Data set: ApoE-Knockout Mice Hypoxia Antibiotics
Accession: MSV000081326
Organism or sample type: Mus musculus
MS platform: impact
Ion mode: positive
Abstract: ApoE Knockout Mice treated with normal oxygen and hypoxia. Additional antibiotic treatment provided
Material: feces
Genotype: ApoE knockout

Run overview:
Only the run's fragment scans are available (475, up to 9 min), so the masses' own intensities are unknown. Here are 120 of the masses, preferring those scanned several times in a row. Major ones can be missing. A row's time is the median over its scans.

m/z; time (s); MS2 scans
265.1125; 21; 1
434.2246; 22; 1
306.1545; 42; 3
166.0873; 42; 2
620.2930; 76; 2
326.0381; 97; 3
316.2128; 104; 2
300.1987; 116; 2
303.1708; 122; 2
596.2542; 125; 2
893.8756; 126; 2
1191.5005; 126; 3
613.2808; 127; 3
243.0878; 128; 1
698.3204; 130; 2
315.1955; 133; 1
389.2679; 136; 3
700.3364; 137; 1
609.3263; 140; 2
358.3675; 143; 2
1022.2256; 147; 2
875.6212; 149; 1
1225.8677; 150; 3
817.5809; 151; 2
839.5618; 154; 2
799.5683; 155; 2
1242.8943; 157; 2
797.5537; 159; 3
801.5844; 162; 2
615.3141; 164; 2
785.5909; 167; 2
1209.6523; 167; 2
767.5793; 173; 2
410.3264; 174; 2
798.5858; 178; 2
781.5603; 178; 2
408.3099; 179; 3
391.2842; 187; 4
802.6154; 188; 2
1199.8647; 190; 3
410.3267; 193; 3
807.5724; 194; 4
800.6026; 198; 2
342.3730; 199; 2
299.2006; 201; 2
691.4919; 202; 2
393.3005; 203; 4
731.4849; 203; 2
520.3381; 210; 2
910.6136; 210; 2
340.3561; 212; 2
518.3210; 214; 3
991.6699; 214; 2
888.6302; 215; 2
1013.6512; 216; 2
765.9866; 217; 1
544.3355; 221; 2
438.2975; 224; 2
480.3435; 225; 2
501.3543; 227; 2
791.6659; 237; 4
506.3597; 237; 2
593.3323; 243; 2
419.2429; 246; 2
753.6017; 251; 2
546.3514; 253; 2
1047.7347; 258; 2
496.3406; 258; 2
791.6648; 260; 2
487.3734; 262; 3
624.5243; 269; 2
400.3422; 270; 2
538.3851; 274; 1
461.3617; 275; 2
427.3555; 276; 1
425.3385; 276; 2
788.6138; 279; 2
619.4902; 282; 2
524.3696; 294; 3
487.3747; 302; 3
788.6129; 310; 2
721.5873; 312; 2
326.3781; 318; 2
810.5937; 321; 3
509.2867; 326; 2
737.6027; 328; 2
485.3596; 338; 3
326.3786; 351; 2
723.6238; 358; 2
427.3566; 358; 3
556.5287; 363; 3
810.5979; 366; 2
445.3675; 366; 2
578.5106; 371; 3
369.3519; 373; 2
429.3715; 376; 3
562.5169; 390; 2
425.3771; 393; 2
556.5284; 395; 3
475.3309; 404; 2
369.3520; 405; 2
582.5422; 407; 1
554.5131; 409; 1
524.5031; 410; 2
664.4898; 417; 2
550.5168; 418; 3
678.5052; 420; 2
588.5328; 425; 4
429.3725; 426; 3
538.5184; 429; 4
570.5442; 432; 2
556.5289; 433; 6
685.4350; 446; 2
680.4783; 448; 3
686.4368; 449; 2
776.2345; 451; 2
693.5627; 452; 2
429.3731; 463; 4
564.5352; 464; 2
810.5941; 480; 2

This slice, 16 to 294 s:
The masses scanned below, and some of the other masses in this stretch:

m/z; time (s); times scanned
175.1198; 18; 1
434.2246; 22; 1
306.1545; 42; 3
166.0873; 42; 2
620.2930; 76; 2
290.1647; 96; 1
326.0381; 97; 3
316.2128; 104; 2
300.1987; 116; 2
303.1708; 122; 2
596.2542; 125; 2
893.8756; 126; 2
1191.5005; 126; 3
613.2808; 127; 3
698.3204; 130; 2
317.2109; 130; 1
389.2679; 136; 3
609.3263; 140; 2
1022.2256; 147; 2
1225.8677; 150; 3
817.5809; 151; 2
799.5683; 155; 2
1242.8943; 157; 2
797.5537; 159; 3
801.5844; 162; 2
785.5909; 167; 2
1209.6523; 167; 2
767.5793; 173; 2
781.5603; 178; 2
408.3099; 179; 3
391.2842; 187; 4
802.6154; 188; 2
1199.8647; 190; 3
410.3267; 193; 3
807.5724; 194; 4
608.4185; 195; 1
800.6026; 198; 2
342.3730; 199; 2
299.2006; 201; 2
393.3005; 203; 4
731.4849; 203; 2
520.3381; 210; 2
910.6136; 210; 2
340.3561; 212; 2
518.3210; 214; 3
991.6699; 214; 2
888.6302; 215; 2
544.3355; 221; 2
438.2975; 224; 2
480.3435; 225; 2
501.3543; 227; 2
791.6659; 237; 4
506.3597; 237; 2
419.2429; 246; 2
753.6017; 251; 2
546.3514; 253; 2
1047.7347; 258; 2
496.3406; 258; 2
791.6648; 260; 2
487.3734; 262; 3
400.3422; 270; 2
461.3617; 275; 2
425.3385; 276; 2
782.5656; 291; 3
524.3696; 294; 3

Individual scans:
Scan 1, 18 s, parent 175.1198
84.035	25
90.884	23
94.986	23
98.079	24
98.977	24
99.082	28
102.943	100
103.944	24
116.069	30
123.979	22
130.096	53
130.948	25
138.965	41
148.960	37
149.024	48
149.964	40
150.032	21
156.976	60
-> Small ions: 99.082 C6H11O+.

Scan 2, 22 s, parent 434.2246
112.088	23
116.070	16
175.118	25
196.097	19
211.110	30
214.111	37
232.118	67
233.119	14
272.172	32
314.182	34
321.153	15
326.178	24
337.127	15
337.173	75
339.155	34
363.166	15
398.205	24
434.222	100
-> Mass differences fit 2 H2O to 398.205, C6H10O5 to 272.172. Small ions: 116.070 C5H10NO2+.

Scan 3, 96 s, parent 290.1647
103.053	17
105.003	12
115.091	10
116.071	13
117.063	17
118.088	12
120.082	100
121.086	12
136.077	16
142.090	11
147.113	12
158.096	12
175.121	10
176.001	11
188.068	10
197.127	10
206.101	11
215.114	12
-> Small ions: 120.082 C8H10N+, 118.088 C5H12NO2+, 116.071 C5H10NO2+. Commonly read as 120.082 (phenylalanine immonium), though other structures fit.

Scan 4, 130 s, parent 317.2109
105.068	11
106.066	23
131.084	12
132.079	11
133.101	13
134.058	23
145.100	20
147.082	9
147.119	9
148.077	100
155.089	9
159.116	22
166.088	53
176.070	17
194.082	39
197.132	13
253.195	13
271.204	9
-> C20H29O3+; most likely C20H28O3 as [M+H]+. No structure assigned. Much of the strong signal is not assigned to this ion.

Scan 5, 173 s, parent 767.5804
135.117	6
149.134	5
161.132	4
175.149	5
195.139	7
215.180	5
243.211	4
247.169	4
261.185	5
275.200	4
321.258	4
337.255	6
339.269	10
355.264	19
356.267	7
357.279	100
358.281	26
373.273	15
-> [M+H]+ of C48H78O7; a weak lead is CC(CCC(=O)OC1CCC2(C)C(C1)CC(O)C1C2CCC2(C)C(C(C)CCC(=O)O)CCC12)C1CCC2C3C(O)CC4CC(O)CCC4(C)C3CCC12C or something close to it.
Peak formulas, by exact mass:
373.273: C24H37O3+
357.279: C24H37O2+
355.264: C24H35O2+
339.269: C24H35O+
337.255: C24H33O+
321.258: C24H33+
275.200: C18H27O2+
261.185: C17H25O2+
247.169: C16H23O2+
243.211: C18H27+
215.180: C16H23+
195.139: C12H19O2+
175.149: C13H19+
161.132: C12H17+
135.117: C10H15+
Possible structures for C48H78O7 [M+H]+ (probability):
CC(CCC(=O)OC1CCC2(C)C(CCC3C2CC(O)C2(C)C(C(C)CCC(=O)O)CCC32)C1)C1CCC2C3CCC4CC(O)CCC4(C)C3CC(O)C12C 0.10
CC(CCC(=O)OC1CCC2(C)C(C1)CC(O)C1C2CCC2(C)C(C(C)CCC(=O)O)CCC12)C1CCC2C3C(O)CC4CC(O)CCC4(C)C3CCC12C 0.10
CC(CCC(=O)O)C1CCC2C3C(O)CC4CC(OC(=O)CCC(C)C5CCC6C7CCC8CC(O)CCC8(C)C7CC(O)C56C)CCC4(C)C3CCC12C 0.04
CC(CCC(=O)OC1CCC2(C)C(CCC3C2CC(O)C2(C)C(C(C)CCC(=O)O)CCC32)C1)C1CCC2C3C(O)CC4CC(O)CCC4(C)C3CCC12C 0.03
something else 0.73

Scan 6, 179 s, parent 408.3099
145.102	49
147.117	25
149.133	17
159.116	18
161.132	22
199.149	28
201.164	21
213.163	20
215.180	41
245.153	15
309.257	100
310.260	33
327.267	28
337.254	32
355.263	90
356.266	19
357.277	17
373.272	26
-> [M+NH4]+ of C24H38O4; best candidate, uncertain: 12-Ketolithocholic acid, CC(CCC(=O)O)C1CCC2C3CCC4CC(O)CCC4(C)C3CC(=O)C12C. Likely class: Steroids and steroid derivatives.
Peak formulas, by exact mass:
373.272: C24H37O3+
355.263: C24H35O2+
337.254: C24H33O+
327.267: C23H35O+
309.257: C23H33+
215.180: C16H23+
213.163: C16H21+
201.164: C15H21+
199.149: C15H19+
161.132: C12H17+
159.116: C12H15+
149.133: C11H17+
147.117: C11H15+
145.102: C11H13+
Possible structures for C24H38O4 [M+NH4]+ (probability):
12-Ketolithocholic acid, CC(CCC(=O)O)C1CCC2C3CCC4CC(O)CCC4(C)C3CC(=O)C12C 0.56
7beta-Hydroxy-12-oxo-5beta-cholan-24-oic Acid, CC(CCC(=O)O)C1CCC2C3C(O)CC4CCCCC4(C)C3CC(=O)C12C 0.07
3a,7k-chenodeoxy-cholic-acid, CC(CCC(=O)O)C1CCC2C3C(=O)CC4CC(O)CCC4(C)C3CCC12C 0.06
something else 0.31

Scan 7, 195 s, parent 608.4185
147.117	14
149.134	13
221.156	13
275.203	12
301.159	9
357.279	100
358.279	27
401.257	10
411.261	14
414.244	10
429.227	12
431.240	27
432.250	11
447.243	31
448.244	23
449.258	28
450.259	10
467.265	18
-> Small ions: 149.134 C11H17+, 147.117 C11H15+.

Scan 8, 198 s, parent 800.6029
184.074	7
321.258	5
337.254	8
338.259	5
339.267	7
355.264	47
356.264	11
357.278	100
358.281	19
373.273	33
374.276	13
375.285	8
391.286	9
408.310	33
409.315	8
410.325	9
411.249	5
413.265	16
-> Tentative composition C48H82NO8+.
Peak formulas, by exact mass:
410.325: C24H44NO4+
408.310: C24H42NO4+
391.286: C24H39O4+
373.273: C24H37O3+
357.278: C24H37O2+
355.264: C24H35O2+
339.267: C24H35O+
337.254: C24H33O+
321.258: C24H33+

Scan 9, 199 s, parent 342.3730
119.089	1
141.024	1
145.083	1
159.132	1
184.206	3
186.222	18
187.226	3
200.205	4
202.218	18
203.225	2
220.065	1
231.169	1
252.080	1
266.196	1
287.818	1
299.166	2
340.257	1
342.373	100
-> Tentative composition C22H48NO+. A better scan would help confirm this.
Peak formulas, by exact mass:
342.373: C22H48NO+ precursor
202.218: C12H28NO+
186.222: C12H28N+
184.206: C12H26N+

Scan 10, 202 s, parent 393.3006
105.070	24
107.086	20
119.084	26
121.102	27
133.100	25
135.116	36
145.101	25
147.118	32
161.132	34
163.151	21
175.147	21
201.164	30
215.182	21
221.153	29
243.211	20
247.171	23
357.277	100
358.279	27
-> [M+H]+ of C24H40O4; a weak lead is Deoxycholic acid, CC(CCC(=O)O)C1CCC2C3CCC4CC(O)CCC4(C)C3CC(O)C12C or something close to it. Likely class: Steroids and steroid derivatives.
Peak formulas, by exact mass:
357.277: C24H37O2+
247.171: C16H23O2+
243.211: C18H27+
221.153: C14H21O2+
215.182: C16H23+
201.164: C15H21+
161.132: C12H17+
147.118: C11H15+
145.101: C11H13+
135.116: C10H15+
133.100: C10H13+
121.102: C9H13+
107.086: C8H11+
105.070: C8H9+
Possible structures for C24H40O4 [M+H]+ (probability):
Deoxycholic acid, CC(CCC(=O)O)C1CCC2C3CCC4CC(O)CCC4(C)C3CC(O)C12C 0.36
Hyodeoxycholic acid, CC(CCC(=O)O)C1CCC2C3CC(O)C4CC(O)CCC4(C)C3CCC12C 0.11
ChenoDeoxyCholic acid, CC(CCC(=O)O)C1CCC2C3C(O)CC4CC(O)CCC4(C)C3CCC12C 0.11
CC(CCC(=O)O)C1CCC2C3CCC4CC(O)CCC4(C)C3C(O)CC12C 0.04
something else 0.38

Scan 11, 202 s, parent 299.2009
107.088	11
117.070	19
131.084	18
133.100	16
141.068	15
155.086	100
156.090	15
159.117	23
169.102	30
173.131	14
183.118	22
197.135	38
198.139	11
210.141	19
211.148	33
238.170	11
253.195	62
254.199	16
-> C20H27O2+; most likely C20H26O2 as [M+H]+. No structure assigned.
Peak formulas, by exact mass:
253.195: C19H25+
211.148: C16H19+
197.135: C15H17+
183.118: C14H15+
169.102: C13H13+
159.117: C12H15+
155.086: C12H11+
131.084: C10H11+
117.070: C9H9+
Possible structures (probability):
CC(C)c1ccc2c(c1)C(O)CC1C(C)(C(=O)O)CCCC21C as [M+H-H2O]+ 0.17
CC(C)c1ccc2c(c1)CC=C1C(C)(C(=O)O)CCCC12C as [M+H]+ 0.05
CC(C)c1ccc2c(c1)CC1OC(=O)C3(C)CCCC2(C)C13 as [M+H]+ 0.05
something else 0.73

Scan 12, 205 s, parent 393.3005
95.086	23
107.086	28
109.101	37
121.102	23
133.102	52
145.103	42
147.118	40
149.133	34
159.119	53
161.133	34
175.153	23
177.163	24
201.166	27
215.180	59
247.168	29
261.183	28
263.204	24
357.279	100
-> [M+H]+ of C24H40O4; a weak lead is Deoxycholic acid, CC(CCC(=O)O)C1CCC2C3CCC4CC(O)CCC4(C)C3CC(O)C12C or something close to it.
Peak formulas, by exact mass:
357.279: C24H37O2+
261.183: C17H25O2+
247.168: C16H23O2+
215.180: C16H23+
201.166: C15H21+
177.163: C13H21+
161.133: C12H17+
149.133: C11H17+
147.118: C11H15+
145.103: C11H13+
133.102: C10H13+
121.102: C9H13+
109.101: C8H13+
107.086: C8H11+
95.086: C7H11+
Possible structures (probability):
Deoxycholic acid, CC(CCC(=O)O)C1CCC2C3CCC4CC(O)CCC4(C)C3CC(O)C12C as [M+H]+ 0.21
Isodeoxycholic acid, CC(CCC(=O)O)C1CCC2C3C(O)CC4CCCCC4(C)C3CC(O)C12C as [M+H]+ 0.14
CC(CCC(=O)O)C1CCC(C)C2C(O)CC3CC(O)CCC3(C)C2CC(O)C1 as [M+H-H2O]+ 0.06
Hyodeoxycholic acid, CC(CCC(=O)O)C1CCC2C3CC(O)C4CC(O)CCC4(C)C3CCC12C as [M+H]+ 0.04
something else 0.55

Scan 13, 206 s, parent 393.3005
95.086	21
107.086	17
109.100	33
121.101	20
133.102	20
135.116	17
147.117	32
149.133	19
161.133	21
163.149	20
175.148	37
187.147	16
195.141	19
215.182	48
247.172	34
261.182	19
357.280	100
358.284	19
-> [M+H]+ of C24H40O4; a weak lead is Deoxycholic acid, CC(CCC(=O)O)C1CCC2C3CCC4CC(O)CCC4(C)C3CC(O)C12C or something close to it. Likely class: Steroids and steroid derivatives.
Peak formulas, by exact mass:
357.280: C24H37O2+
247.172: C16H23O2+
175.148: C13H19+
163.149: C12H19+
161.133: C12H17+
149.133: C11H17+
147.117: C11H15+
135.116: C10H15+
133.102: C10H13+
121.101: C9H13+
107.086: C8H11+
95.086: C7H11+
Possible structures for C24H40O4 [M+H]+ (probability):
Deoxycholic acid, CC(CCC(=O)O)C1CCC2C3CCC4CC(O)CCC4(C)C3CC(O)C12C 0.37
Hyodeoxycholic acid, CC(CCC(=O)O)C1CCC2C3CC(O)C4CC(O)CCC4(C)C3CCC12C 0.11
ChenoDeoxyCholic acid, CC(CCC(=O)O)C1CCC2C3C(O)CC4CC(O)CCC4(C)C3CCC12C 0.11
CC(CCC(=O)O)C1CCC2C3CCC4CC(O)CCC4(C)C3C(O)CC12C 0.04
something else 0.37

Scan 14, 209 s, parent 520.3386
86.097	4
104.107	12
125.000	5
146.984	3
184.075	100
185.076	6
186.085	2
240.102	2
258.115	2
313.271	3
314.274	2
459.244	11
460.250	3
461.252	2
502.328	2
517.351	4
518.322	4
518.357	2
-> Tentatively the lipid LPC 18:2 (C26H50NO7P, [M+H]+).
Peak formulas, by exact mass:
125.000: C2H6O4P+
104.107: C5H14NO+

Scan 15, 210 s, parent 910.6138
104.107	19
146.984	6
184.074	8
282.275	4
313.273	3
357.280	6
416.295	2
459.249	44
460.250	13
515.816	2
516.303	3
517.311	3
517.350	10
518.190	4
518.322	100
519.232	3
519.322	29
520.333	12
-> Tentative composition C48H90NNaO11P+. This ion alone may not settle the call.
Peak formulas, by exact mass:
146.984: C4H4O4P+
104.107: C5H14NO+

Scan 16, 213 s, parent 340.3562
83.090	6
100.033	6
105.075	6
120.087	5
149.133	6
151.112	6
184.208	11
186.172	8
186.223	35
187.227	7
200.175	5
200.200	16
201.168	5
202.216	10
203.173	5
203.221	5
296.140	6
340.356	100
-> Tentative composition C22H46NO+.

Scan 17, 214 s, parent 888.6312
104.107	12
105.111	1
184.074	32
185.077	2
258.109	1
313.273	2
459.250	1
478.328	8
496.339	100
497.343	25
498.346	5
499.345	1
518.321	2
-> C48H91NO11P+; most likely C48H90NO11P as [M+H]+. No structure assigned.
Peak formulas, by exact mass:
496.339: C24H51NO7P+
104.107: C5H14NO+
Possible structures for C48H90NO11P [M+H]+ (probability):
CCCCCCCCCCCCCCCCCCCC(=O)OCC(COP(=O)([O-])OCC[N+](C)(C)C)OC(=O)CCCCCCC1C(O)CC(=O)C1C=CC(O)CCCCC 0.04
CCCCCCCCCCCCCCCCCCCC(=O)OC(COC(=O)CCCCCCC1C(O)CC(=O)C1C=CC(O)CCCCC)COP(=O)([O-])OCC[N+](C)(C)C 0.04
CCCCCCCCCCCCCCCC(=O)OCC(COP(=O)([O-])OCC[N+](C)(C)C)OC(=O)CCCCCCCCCCC1C(=O)CC(O)C1C=CC(O)CCCCC (in silico) 0.03
something else 0.89

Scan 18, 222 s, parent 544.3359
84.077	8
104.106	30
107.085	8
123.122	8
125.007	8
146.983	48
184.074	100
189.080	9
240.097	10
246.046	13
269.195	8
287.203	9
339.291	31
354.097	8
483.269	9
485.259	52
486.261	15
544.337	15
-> Tentative composition C28H51NO7P+. Likely class: Glycerophospholipids.
Peak formulas, by exact mass:
544.337: C28H51NO7P+ precursor
339.291: C21H39O3+
287.203: C19H27O2+
107.085: C8H11+
104.106: C5H14NO+

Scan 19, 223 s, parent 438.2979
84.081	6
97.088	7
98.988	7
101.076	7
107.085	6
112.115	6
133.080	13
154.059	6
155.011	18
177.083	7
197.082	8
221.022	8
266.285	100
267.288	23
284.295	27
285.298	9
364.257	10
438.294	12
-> Tentatively the lipid LPE O-16:1 (C21H44NO6P, [M+H]+).
Peak formulas, by exact mass:
438.294: C21H45NO6P+ precursor
284.295: C18H38NO+
266.285: C18H36N+
155.011: C3H8O5P+
107.085: C8H11+
84.081: C5H10N+

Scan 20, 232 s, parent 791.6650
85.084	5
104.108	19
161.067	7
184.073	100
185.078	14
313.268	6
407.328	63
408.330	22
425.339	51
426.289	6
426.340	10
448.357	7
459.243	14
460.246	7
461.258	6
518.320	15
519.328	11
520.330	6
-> Tentative composition C44H92N2O7P+.
Peak formulas, by exact mass:
448.357: C24H51NO4P+
184.073: C5H15NO4P+
104.108: C5H14NO+

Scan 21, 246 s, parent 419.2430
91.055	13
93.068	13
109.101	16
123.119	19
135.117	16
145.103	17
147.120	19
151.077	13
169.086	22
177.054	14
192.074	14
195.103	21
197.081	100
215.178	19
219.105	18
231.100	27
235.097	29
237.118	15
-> Composition C24H35O6+; not identified further. A better scan would help confirm this.
Peak formulas, by exact mass:
235.097: C13H15O4+
215.178: C16H23+
197.081: C10H13O4+
195.103: C11H15O3+
177.054: C10H9O3+
169.086: C9H13O3+
151.077: C9H11O2+
135.117: C10H15+
109.101: C8H13+
91.055: C7H7+

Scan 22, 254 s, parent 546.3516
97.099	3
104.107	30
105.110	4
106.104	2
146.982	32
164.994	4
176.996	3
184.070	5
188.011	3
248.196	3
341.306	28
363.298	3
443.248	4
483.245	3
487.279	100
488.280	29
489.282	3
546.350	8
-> Level 3: C26H54NO7P | [M+Na]+ | LPC 18:0 or isomer. The spectrum gives chain length, not branching or attachment site. (lysophosphatidylcholine).
Peak formulas, by exact mass:
546.350: C26H54NNaO7P+ precursor
487.279: C23H45NaO7P+
341.306: C21H41O3+
146.982: C2H5NaO4P+
104.107: C5H14NO+

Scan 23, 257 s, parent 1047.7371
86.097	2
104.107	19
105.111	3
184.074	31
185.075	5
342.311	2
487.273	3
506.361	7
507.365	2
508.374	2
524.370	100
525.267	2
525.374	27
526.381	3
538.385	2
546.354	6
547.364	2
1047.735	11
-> Elutes with scan 22, and together they fit one molecule, C26H54NO7P, as [M+Na]+ there and [2M+H]+ here. So this ion is probably C52H109N2O14P2+.

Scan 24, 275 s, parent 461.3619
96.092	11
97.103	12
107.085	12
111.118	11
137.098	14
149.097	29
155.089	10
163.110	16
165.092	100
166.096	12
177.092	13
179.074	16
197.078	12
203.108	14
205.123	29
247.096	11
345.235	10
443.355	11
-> Tentative composition C29H49O4+. Likely class: Prenol lipids.
Peak formulas, by exact mass:
443.355: C29H47O3+
205.123: C13H17O2+
203.108: C13H15O2+
177.092: C11H13O2+
165.092: C10H13O2+
149.097: C10H13O+
111.118: C8H15+
107.085: C8H11+
97.103: C7H13+
Possible structures for C29H48O4 [M+H]+ (probability):
13'-carboxy-alpha-tocopherol, Cc1c(C)c2c(c(C)c1O)CCC(C)(CCCC(C)CCCC(C)CCCC(C)C(=O)O)O2 0.40
something else 0.60

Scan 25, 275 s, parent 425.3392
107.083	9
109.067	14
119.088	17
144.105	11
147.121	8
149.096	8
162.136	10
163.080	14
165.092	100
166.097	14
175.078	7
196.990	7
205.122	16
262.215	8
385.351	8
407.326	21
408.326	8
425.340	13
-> C29H45O2+; most likely C29H44O2 as [M+H]+. No structure assigned. Likely class: Prenol lipids.
Peak formulas, by exact mass:
425.340: C29H45O2+ precursor
205.122: C13H17O2+
165.092: C10H13O2+
149.096: C10H13O+
Possible structures for C29H44O2 [M+H]+ (probability):
alpha-Tocotrienol, CC(C)=CCCC(C)=CCCC(C)=CCCC1(C)CCc2c(C)c(O)c(C)c(C)c2O1 0.47
C=C(C)CCCC(C)=CCCC(C)=CCCC1(C)CCc2c(C)c(O)c(C)c(C)c2O1 0.05
CC(=CCCC(C)=CCCC1(C)CCc2c(C)c(O)c(C)c(C)c2O1)CC=CC(C)C 0.04
something else 0.44

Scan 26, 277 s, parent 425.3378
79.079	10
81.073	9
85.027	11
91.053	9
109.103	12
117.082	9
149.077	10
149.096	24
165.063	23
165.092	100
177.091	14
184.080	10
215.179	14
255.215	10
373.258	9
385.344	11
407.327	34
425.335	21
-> Ranked ion formulas (unconfirmed): C27H46NaO2+ 0.11. Mass differences fit H2O to 407.327. Small ions: 109.103 C8H13+.

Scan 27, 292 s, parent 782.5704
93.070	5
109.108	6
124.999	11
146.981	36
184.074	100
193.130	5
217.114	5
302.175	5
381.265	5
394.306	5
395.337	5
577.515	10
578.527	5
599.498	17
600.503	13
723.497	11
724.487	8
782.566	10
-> C44H81NO8P+; most likely C44H80NO8P as [M+H]+. No structure assigned. Likely class: Glycerophospholipids.
Peak formulas, by exact mass:
782.566: C44H81NO8P+ precursor
724.487: C40H71NO8P+
723.497: C41H72O8P+
600.503: C38H66NO4+
394.306: C20H45NO4P+
381.265: C22H37O5+
184.074: C5H15NO4P+
124.999: C2H6O4P+
93.070: C7H9+

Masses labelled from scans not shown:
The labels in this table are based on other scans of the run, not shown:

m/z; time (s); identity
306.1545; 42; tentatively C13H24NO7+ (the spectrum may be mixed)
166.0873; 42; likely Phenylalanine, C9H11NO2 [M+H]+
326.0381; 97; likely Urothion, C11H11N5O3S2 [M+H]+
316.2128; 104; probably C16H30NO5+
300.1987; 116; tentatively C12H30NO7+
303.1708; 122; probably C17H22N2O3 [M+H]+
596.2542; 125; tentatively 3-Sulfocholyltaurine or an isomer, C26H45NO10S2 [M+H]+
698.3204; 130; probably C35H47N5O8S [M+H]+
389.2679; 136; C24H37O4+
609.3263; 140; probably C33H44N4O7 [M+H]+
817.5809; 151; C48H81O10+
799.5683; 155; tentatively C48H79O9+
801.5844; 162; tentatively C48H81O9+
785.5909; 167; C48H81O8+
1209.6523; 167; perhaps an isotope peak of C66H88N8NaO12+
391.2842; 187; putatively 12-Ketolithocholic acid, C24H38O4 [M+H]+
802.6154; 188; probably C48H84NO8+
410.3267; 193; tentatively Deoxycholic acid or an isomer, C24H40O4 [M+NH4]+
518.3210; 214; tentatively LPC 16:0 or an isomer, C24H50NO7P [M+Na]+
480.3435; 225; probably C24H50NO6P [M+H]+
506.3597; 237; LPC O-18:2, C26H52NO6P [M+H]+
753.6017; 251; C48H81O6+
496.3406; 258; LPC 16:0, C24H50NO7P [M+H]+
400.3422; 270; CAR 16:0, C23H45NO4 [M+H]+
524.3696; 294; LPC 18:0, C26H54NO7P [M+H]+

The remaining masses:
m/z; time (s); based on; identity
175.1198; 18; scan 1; unknown
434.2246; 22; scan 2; unknown
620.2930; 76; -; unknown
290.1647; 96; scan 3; unknown
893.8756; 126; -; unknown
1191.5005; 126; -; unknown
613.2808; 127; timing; probably [M+NH4]+ of the molecule that gives 596.2542 (tentatively 3-Sulfocholyltaurine or an isomer)
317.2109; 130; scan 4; probably C20H28O3 [M+H]+ (the spectrum may be mixed)
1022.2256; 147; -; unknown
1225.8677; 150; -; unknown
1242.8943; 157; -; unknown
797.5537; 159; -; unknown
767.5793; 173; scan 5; tentatively CC(CCC(=O)OC1CCC2(C)C(C1)CC(O)C1C2CCC2(C)C(C(C)CCC(=O)O)CCC12)C1CCC2C3C(O)CC4CC(O)CCC4(C)C3CCC12C or an isomer, C48H78O7 [M+H]+
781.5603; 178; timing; probably [2M+H]+ of the molecule that gives 408.3099 (tentatively 12-Ketolithocholic acid)
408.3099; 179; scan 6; tentatively 12-Ketolithocholic acid, C24H38O4 [M+NH4]+
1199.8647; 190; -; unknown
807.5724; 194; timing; probably [2M+Na]+ of the molecule that gives 410.3267 (tentatively Deoxycholic acid or an isomer)
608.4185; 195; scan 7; unknown
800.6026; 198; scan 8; tentatively C48H82NO8+
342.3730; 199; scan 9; tentatively C22H48NO+
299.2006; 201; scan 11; probably C20H26O2 [M+H]+
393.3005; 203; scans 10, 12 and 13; tentatively Deoxycholic acid or an isomer, C24H40O4 [M+H]+
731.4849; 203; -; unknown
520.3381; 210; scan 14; tentatively LPC 18:2, C26H50NO7P [M+H]+
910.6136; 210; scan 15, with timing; probably [M+Na]+ of the molecule that gives 888.6302 (C48H90NO11P)
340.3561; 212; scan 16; tentatively C22H46NO+
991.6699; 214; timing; probably [2M+H]+ of the molecule that gives 518.3210 (tentatively LPC 16:0 or an isomer)
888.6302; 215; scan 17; probably C48H90NO11P [M+H]+
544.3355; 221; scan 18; tentatively C28H51NO7P+
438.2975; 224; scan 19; tentatively LPE O-16:1, C21H44NO6P [M+H]+
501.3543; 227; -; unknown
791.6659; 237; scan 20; tentatively C44H92N2O7P+
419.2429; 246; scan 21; probably C24H35O6+
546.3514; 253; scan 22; tentatively LPC 18:0 or an isomer, C26H54NO7P [M+Na]+
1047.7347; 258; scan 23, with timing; probably [2M+H]+ of the molecule that gives 546.3514 (tentatively LPC 18:0 or an isomer)
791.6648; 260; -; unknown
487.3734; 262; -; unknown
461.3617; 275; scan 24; tentatively C29H49O4+
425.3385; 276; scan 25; probably C29H44O2 [M+H]+
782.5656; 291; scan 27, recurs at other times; probably C44H80NO8P [M+H]+ (perhaps background, or a peak's tail)

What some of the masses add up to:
- At 125 s, 2 masses probably come from one molecule, tentatively 3-Sulfocholyltaurine or an isomer (C26H45NO10S2): 596.2542 [M+H]+ and 613.2808 [M+NH4]+.
- At 179 s, 2 masses probably come from one molecule, tentatively 12-Ketolithocholic acid (C24H38O4): 408.3099 [M+NH4]+ and 781.5603 [2M+H]+.
- At 193 s, 2 masses probably come from one molecule, tentatively Deoxycholic acid or an isomer (C24H40O4): 410.3267 [M+NH4]+ and 807.5724 [2M+Na]+.
- At 214 s, 2 masses probably come from one molecule, tentatively LPC 16:0 or an isomer (C24H50NO7P): 518.3210 [M+Na]+ and 991.6699 [2M+H]+.
- At 215 s, 2 masses probably come from one molecule, C48H90NO11P: 888.6302 [M+H]+ and 910.6136 [M+Na]+.
- At 253 s, 2 masses probably come from one molecule, tentatively LPC 18:0 or an isomer (C26H54NO7P): 546.3514 [M+Na]+ and 1047.7347 [2M+H]+.